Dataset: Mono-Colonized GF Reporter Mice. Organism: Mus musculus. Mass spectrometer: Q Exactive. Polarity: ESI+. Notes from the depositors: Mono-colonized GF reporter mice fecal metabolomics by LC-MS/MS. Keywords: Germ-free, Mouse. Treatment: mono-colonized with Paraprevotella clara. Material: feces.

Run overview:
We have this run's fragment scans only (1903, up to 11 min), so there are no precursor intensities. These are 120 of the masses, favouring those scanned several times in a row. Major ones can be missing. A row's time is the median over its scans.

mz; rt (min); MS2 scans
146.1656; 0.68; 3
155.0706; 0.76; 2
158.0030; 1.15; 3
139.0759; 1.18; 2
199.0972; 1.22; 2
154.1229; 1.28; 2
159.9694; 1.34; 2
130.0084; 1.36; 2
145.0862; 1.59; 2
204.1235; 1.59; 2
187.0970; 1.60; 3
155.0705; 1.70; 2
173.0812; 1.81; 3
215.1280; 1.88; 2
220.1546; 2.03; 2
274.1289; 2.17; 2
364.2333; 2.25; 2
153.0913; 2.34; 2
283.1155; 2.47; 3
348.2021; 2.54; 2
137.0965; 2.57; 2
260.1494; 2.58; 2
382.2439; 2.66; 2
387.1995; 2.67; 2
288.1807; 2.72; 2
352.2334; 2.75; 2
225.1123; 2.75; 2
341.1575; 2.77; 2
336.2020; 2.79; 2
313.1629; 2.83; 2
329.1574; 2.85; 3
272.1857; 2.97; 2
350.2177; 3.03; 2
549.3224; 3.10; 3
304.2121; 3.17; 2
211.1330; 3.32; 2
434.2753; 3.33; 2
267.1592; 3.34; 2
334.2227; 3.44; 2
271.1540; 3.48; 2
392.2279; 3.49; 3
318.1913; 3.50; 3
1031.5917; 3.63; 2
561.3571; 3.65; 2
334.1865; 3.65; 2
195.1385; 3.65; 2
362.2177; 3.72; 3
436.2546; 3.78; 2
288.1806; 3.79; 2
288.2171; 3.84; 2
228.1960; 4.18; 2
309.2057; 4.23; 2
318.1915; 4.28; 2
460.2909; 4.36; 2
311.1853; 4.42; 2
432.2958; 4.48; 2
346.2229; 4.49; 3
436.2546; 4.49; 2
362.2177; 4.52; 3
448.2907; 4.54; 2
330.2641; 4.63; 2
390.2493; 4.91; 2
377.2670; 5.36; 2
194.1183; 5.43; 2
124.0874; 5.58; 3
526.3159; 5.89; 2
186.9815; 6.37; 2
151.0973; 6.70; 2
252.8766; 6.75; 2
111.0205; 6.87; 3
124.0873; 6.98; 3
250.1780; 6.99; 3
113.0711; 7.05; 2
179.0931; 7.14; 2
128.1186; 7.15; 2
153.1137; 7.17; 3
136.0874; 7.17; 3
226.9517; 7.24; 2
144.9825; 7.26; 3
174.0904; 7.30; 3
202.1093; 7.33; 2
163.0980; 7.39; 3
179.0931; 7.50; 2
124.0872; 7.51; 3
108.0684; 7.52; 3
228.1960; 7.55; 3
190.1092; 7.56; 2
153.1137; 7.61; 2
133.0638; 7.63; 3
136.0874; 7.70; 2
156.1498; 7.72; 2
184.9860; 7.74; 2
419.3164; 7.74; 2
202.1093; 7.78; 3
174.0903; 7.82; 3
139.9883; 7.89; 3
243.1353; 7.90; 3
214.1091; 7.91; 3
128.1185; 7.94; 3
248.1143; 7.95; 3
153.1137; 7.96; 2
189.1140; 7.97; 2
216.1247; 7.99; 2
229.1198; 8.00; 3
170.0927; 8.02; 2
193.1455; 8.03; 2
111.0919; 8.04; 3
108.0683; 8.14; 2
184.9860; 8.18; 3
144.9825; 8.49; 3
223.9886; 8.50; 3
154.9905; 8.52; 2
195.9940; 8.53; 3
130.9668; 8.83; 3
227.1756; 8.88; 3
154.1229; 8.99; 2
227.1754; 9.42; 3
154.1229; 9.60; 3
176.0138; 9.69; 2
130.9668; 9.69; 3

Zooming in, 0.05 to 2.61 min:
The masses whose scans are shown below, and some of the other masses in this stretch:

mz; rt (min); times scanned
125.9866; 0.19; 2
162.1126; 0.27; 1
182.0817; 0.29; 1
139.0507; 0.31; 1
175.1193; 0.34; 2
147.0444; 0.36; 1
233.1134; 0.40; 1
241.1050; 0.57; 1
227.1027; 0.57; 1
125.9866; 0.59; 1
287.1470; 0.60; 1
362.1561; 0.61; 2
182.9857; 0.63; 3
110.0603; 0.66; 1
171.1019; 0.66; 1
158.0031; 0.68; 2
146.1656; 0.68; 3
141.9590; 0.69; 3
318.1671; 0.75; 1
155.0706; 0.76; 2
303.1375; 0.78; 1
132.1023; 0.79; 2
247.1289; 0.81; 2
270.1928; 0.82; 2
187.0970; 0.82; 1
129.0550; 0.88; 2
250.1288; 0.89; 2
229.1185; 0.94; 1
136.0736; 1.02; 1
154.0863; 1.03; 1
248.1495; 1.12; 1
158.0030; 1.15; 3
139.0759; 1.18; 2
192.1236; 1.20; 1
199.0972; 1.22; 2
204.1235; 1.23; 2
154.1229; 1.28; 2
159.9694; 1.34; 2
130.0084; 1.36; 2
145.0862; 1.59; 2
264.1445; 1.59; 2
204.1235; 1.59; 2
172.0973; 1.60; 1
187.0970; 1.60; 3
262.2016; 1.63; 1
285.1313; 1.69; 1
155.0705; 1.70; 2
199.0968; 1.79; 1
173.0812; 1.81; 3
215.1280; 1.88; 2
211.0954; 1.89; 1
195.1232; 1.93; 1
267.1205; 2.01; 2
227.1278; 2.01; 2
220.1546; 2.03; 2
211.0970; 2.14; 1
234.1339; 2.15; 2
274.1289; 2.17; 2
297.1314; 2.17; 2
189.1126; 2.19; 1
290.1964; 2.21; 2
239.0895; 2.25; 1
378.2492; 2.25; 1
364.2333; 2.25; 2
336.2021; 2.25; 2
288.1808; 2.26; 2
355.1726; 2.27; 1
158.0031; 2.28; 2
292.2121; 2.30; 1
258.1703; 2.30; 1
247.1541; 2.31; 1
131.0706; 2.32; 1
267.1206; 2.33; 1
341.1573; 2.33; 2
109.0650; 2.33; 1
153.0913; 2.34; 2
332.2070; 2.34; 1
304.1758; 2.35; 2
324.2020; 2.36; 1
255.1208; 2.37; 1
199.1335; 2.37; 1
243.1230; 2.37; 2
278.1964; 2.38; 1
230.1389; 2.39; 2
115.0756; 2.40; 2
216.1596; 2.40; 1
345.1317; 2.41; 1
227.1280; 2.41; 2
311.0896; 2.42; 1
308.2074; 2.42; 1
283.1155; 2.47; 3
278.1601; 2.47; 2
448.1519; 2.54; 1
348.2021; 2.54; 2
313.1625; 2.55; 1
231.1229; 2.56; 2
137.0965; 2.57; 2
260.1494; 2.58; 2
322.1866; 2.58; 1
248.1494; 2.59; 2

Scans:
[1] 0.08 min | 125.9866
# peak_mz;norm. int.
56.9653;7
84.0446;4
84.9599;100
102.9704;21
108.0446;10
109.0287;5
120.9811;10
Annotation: Reads as calcium adduct ion (CaC3H4NO2+).

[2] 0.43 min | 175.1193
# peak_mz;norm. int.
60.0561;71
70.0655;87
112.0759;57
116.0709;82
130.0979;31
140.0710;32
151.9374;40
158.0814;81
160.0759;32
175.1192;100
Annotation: Losses from the precursor: CH3NO to 130.0979. Tentatively Arginine, NC(N)=NCCCC(N)C(=O)O (C6H14N4O2, [M+H]+).

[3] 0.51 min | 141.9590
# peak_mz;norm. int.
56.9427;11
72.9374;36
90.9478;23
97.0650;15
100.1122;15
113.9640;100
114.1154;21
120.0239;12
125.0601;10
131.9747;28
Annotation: Reads as inorganic or metal-containing ion.

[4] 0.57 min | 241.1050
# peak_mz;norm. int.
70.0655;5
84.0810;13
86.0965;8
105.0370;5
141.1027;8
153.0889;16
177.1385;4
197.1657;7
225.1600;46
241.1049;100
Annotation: Fragments with one fitting formula: 86.0965 C5H12N+, 84.0810 C5H10N+, 70.0655 C4H8N+.

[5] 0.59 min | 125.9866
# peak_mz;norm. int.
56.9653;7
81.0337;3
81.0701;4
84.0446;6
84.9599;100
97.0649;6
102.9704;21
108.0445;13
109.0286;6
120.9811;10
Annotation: Reads as calcium adduct ion (CaC3H4NO2+).

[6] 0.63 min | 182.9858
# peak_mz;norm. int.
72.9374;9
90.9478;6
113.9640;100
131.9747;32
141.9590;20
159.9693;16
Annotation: Reads as inorganic or metal-containing ion.

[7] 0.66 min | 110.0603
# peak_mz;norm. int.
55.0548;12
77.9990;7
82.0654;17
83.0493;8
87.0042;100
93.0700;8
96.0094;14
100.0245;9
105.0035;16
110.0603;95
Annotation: Losses from the precursor: CO to 82.0654. Best ion formula, uncertain: C6H8NO+. May be an in-source fragment. Some main peaks are unassigned, so the spectrum may be mixed.

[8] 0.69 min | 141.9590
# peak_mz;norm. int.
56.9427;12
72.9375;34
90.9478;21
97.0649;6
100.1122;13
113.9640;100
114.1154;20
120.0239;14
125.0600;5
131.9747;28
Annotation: Reads as inorganic or metal-containing ion.

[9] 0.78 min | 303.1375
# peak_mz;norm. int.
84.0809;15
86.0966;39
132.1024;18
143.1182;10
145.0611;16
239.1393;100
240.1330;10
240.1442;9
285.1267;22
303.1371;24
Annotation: Losses from the precursor: H2O to 285.1267. Fragments with one fitting formula: 145.0611 C5H9N2O3+, 143.1182 C7H15N2O+, 132.1024 C6H14NO2+, 86.0966 C5H12N+, 84.0809 C5H10N+. Candidate ion formulas, none certain: C13H23N2O4S+ 0.88. Top candidate: [M+H]+ of C13H22N2O4S.

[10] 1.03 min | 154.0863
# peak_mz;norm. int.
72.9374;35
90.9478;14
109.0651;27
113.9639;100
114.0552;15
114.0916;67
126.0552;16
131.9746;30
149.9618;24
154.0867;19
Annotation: Losses from the precursor: C2H4 to 126.0552, CH3NO to 109.0651. Best ion formula, uncertain: C8H12NO2+. Another ion of the same compound would help confirm this.

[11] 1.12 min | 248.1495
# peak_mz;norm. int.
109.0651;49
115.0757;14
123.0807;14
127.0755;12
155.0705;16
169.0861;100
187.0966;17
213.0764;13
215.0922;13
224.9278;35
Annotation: Likely formula C11H18O5 ([M+NH4]+, ion C11H22NO5+).

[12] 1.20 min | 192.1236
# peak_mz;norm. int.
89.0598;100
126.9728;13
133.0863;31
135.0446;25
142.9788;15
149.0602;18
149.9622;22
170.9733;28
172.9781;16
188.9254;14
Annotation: Best ion formula, uncertain: C8H18NO4+. Some main peaks are unassigned, so the spectrum may be mixed.

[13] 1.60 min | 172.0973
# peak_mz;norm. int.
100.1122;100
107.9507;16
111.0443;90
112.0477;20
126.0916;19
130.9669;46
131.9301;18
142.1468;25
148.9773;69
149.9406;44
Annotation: Losses from the precursor: CH2O2 to 126.0916. The ion is C8H14NO3+. Some main peaks are unassigned, so the spectrum may be mixed.

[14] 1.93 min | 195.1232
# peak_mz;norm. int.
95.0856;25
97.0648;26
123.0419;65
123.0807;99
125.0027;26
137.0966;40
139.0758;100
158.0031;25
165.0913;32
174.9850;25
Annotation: Best ion formula, uncertain: C8H19O5+.

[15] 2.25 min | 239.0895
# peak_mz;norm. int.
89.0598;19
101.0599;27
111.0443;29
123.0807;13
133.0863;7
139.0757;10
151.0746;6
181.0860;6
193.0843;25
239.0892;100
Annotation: Losses from the precursor: CH2O2 to 193.0843. Fragments with one fitting formula: 133.0863 C6H13O3+, 111.0443 C6H7O2+, 101.0599 C5H9O2+, 89.0598 C4H9O2+.

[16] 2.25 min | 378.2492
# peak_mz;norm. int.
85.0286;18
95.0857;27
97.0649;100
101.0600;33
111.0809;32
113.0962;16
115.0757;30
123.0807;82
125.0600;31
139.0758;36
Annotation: Likely formula C18H32O7 ([M+NH4]+, ion C18H36NO7+).
Possible structures for C18H32O7 [M+NH4]+ (probability):
CC1(C)OCC(C2OC(C)(C)OC2CC2OOC(C)(C)C(C)(C)O2)O1 (5%)
CC1(C)OCC(C2OC(C)(C)OC2C2OC(C)(C)OC2CCCO)O1 (5%)
not listed (90%)

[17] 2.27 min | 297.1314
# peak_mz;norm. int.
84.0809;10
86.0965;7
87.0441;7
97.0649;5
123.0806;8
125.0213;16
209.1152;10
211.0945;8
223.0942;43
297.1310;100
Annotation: Fragments with one fitting formula: 97.0649 C6H9O+, 87.0441 C4H7O2+, 86.0965 C5H12N+, 84.0809 C5H10N+.

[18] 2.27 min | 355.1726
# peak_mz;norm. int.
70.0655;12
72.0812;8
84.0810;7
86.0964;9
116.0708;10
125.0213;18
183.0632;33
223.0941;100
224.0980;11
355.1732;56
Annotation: Fragments with one fitting formula: 116.0708 C5H10NO2+, 86.0964 C5H12N+, 84.0810 C5H10N+, 72.0812 C4H10N+, 70.0655 C4H8N+.

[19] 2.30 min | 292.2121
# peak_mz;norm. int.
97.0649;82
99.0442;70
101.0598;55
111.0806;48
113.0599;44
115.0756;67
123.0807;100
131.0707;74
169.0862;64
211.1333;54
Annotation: Best ion formula, uncertain: C14H30NO5+. Another ion of the same compound would help confirm this.

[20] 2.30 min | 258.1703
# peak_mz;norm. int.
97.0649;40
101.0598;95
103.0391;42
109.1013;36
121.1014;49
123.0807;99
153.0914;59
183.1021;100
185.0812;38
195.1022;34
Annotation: Likely formula C13H20O4 ([M+NH4]+, ion C13H24NO4+).

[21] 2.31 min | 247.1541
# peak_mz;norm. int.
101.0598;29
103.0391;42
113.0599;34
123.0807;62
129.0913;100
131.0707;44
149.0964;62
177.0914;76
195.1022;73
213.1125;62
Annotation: Fragments with one fitting formula: 131.0707 C6H11O3+, 129.0913 C7H13O2+, 113.0599 C6H9O2+, 103.0391 C4H7O3+, 101.0598 C5H9O2+.

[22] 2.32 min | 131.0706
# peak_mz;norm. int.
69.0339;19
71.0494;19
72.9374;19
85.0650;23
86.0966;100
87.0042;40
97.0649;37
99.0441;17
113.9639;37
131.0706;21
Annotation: Losses from the precursor: CH4O to 99.0441, CH2O2 to 85.0650, C2H4O2 to 71.0494. Fragments with one fitting formula: 99.0441 C5H7O2+, 97.0649 C6H9O+, 85.0650 C5H9O+, 71.0494 C4H7O+, 69.0339 C4H5O+.

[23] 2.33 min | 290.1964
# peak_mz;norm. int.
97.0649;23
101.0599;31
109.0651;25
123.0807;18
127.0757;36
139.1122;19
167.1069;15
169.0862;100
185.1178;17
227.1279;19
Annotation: Best ion formula, uncertain: C14H28NO5+.

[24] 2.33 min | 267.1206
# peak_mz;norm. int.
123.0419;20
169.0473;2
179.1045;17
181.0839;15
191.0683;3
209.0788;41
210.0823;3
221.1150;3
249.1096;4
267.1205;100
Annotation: Likely formula C12H20O5 ([M+Na]+, ion C12H20NaO5+).

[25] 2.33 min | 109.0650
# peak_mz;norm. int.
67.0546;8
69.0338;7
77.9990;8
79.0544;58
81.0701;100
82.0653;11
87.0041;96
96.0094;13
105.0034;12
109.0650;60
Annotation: Losses from the precursor: CO to 81.0701, CH2O to 79.0544. The ion is C7H9O+. This scan alone may not settle the call.
Possible structures for C7H8O [M+H]+ (probability):
Benzyl alcohol, OCc1ccccc1 (6%)
2-propenylfuran, CC=Cc1ccco1 (4%)
not listed (90%)

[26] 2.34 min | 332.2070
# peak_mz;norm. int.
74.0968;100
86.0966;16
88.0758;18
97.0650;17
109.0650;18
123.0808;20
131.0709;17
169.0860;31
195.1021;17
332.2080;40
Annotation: Best ion formula, uncertain: C16H30NO6+. This scan alone may not settle the call.

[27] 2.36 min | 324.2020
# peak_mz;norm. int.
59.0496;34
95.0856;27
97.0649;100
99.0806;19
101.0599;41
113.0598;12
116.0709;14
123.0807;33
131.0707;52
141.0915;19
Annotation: Likely formula C14H26O7 ([M+NH4]+, ion C14H30NO7+).

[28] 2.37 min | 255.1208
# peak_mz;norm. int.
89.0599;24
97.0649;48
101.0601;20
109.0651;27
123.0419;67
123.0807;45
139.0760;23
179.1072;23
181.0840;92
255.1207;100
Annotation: Best ion formula, uncertain: C11H20NaO5+. The call may need more than this one scan.

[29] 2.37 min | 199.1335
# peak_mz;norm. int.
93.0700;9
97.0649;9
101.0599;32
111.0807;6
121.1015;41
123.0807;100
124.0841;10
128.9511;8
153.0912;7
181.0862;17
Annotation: Likely formula C11H18O3 ([M+H]+, ion C11H19O3+).

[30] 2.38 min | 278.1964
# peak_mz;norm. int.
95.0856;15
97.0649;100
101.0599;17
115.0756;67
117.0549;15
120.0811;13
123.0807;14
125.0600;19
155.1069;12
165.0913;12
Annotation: Likely formula C13H24O5 ([M+NH4]+, ion C13H28NO5+).

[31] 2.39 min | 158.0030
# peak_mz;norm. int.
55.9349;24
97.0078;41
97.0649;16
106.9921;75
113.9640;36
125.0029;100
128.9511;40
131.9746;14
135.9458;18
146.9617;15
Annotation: Reads as iron adduct ion (FeC5H10O2+). This scan alone may not settle the call.

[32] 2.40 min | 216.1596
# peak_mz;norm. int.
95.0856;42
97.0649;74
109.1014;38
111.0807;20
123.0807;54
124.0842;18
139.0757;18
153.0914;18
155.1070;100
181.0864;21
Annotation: Elutes with scan 29, and the two masses fit one molecule, C11H18O3, as [M+H]+ there and [M+NH4]+ here. The ion is then C11H22NO3+.

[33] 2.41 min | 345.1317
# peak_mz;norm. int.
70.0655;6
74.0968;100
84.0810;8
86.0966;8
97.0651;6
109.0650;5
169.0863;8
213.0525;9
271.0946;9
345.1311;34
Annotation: Appears at about the same time as scan 27, and the two masses fit one molecule, C14H26O7, as [M+NH4]+ there and [M+K]+ here. Without that clue: Fragments with one fitting formula: 97.0651 C6H9O+, 86.0966 C5H12N+, 84.0810 C5H10N+, 74.0968 C4H12N+, 70.0655 C4H8N+.

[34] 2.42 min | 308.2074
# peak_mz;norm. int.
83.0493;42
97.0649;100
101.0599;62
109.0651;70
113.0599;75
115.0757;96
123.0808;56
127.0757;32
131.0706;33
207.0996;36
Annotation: Best ion formula, uncertain: C14H30NO6+.

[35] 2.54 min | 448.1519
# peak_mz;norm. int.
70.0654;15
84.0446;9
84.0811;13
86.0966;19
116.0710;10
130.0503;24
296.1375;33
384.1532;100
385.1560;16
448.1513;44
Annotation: Best ion formula, uncertain: C19H27N3NaO6S+.

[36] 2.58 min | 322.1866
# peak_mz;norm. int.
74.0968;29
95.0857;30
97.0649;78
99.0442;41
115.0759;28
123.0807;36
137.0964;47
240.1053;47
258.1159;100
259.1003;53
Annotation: The ion is C14H28NO7+. This scan alone may not settle the call.

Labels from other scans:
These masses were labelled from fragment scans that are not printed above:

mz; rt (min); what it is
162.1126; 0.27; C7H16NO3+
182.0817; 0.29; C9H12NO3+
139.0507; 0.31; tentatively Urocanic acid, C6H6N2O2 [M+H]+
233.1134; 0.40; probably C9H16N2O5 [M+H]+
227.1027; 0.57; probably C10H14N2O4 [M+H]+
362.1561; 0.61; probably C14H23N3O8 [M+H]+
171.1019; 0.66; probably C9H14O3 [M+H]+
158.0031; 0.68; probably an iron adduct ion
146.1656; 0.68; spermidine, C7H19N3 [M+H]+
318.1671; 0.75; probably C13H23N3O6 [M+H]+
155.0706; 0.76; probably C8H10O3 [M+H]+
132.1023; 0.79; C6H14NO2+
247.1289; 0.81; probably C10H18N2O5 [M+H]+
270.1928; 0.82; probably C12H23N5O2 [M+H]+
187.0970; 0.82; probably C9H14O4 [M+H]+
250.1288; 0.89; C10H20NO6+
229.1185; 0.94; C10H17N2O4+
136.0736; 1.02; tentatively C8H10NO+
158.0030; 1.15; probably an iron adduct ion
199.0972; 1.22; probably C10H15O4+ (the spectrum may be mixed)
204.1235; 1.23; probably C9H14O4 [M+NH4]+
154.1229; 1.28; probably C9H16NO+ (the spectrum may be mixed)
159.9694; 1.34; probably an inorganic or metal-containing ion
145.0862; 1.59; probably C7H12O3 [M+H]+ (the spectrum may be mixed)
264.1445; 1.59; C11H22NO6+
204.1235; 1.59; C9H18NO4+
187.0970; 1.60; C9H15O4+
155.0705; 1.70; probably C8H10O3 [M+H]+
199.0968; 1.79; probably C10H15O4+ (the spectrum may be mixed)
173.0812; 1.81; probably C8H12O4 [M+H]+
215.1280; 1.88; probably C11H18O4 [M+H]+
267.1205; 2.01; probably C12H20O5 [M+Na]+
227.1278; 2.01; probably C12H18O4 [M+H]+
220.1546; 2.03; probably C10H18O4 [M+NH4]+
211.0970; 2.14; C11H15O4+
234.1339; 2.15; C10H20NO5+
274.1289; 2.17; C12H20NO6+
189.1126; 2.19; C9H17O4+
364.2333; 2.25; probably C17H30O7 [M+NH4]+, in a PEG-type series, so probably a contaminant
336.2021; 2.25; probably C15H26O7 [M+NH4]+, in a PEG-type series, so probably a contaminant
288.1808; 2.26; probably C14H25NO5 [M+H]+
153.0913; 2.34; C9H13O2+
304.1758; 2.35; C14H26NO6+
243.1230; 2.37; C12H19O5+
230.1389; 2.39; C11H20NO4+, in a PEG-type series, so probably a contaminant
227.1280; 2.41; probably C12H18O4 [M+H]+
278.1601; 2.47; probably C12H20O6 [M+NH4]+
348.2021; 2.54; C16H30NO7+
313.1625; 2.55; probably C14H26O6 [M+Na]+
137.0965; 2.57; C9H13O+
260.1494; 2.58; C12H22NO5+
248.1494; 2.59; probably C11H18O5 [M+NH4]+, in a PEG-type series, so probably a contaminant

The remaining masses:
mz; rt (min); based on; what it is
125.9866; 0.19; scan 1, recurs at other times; probably a calcium adduct ion (perhaps background, or a peak's tail)
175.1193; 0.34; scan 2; tentatively Arginine, C6H14N4O2 [M+H]+
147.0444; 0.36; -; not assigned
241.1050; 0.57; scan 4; not assigned
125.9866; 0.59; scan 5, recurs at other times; probably a calcium adduct ion (perhaps background, or a peak's tail)
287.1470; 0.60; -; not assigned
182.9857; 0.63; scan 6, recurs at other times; probably an inorganic or metal-containing ion (perhaps background, or a peak's tail)
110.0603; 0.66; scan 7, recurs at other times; tentatively C6H8NO+ (the spectrum may be mixed) (perhaps background, or a peak's tail)
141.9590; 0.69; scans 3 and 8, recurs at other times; probably an inorganic or metal-containing ion (perhaps background, or a peak's tail)
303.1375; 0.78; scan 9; not assigned
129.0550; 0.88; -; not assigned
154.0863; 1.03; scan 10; tentatively C8H12NO2+
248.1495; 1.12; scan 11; probably C11H18O5 [M+NH4]+
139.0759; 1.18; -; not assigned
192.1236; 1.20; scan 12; tentatively C8H18NO4+ (the spectrum may be mixed)
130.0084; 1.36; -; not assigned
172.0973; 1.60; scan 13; probably C8H14NO3+ (the spectrum may be mixed)
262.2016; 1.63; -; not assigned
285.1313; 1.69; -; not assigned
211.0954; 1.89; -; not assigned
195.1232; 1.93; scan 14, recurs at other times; tentatively C8H19O5+ (perhaps background, or a peak's tail)
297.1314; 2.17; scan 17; not assigned
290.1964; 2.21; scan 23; tentatively C14H28NO5+
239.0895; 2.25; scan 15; not assigned
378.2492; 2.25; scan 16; probably C18H32O7 [M+NH4]+
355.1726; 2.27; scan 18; not assigned
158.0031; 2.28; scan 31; probably an iron adduct ion
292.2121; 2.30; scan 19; tentatively C14H30NO5+
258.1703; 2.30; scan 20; probably C13H20O4 [M+NH4]+
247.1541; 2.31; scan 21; not assigned
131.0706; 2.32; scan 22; not assigned
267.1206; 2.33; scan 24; probably C12H20O5 [M+Na]+
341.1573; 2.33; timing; probably [M+Na]+ of the molecule that gives 336.2021 (C15H26O7), in a PEG-type series, so probably a contaminant
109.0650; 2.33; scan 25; probably C7H9O+
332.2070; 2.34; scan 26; tentatively C16H30NO6+
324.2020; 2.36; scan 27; probably C14H26O7 [M+NH4]+
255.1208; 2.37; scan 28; tentatively C11H20NaO5+
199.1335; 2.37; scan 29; probably C11H18O3 [M+H]+
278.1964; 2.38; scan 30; probably C13H24O5 [M+NH4]+
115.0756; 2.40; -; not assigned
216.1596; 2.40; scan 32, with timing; probably [M+NH4]+ of the molecule that gives 199.1335 (C11H18O3)
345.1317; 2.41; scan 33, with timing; probably [M+K]+ of the molecule that gives 324.2020 (C14H26O7)
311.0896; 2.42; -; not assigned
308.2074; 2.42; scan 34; tentatively C14H30NO6+
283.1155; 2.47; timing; probably [M+Na]+ of the molecule that gives 278.1601 (C12H20O6)
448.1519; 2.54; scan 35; tentatively C19H27N3NaO6S+
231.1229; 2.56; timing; probably [M+H]+ of the molecule that gives 248.1494 (C11H18O5), in a PEG-type series, so probably a contaminant
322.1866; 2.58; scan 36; probably C14H28NO7+

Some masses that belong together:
- At 2.25 min, 2 masses probably come from one molecule, C15H26O7, in a PEG-type series, so probably a contaminant: 336.2021 [M+NH4]+ and 341.1573 [M+Na]+.
- At 2.36 min, 2 masses probably come from one molecule, C14H26O7: 324.2020 [M+NH4]+ and 345.1317 [M+K]+.
- At 2.37 min, 2 masses probably come from one molecule, C11H18O3: 199.1335 [M+H]+ and 216.1596 [M+NH4]+.
- At 2.47 min, 2 masses probably come from one molecule, C12H20O6: 278.1601 [M+NH4]+ and 283.1155 [M+Na]+.
- At 2.59 min, 2 masses probably come from one molecule, C11H18O5, in a PEG-type series, so probably a contaminant: 248.1494 [M+NH4]+ and 231.1229 [M+H]+.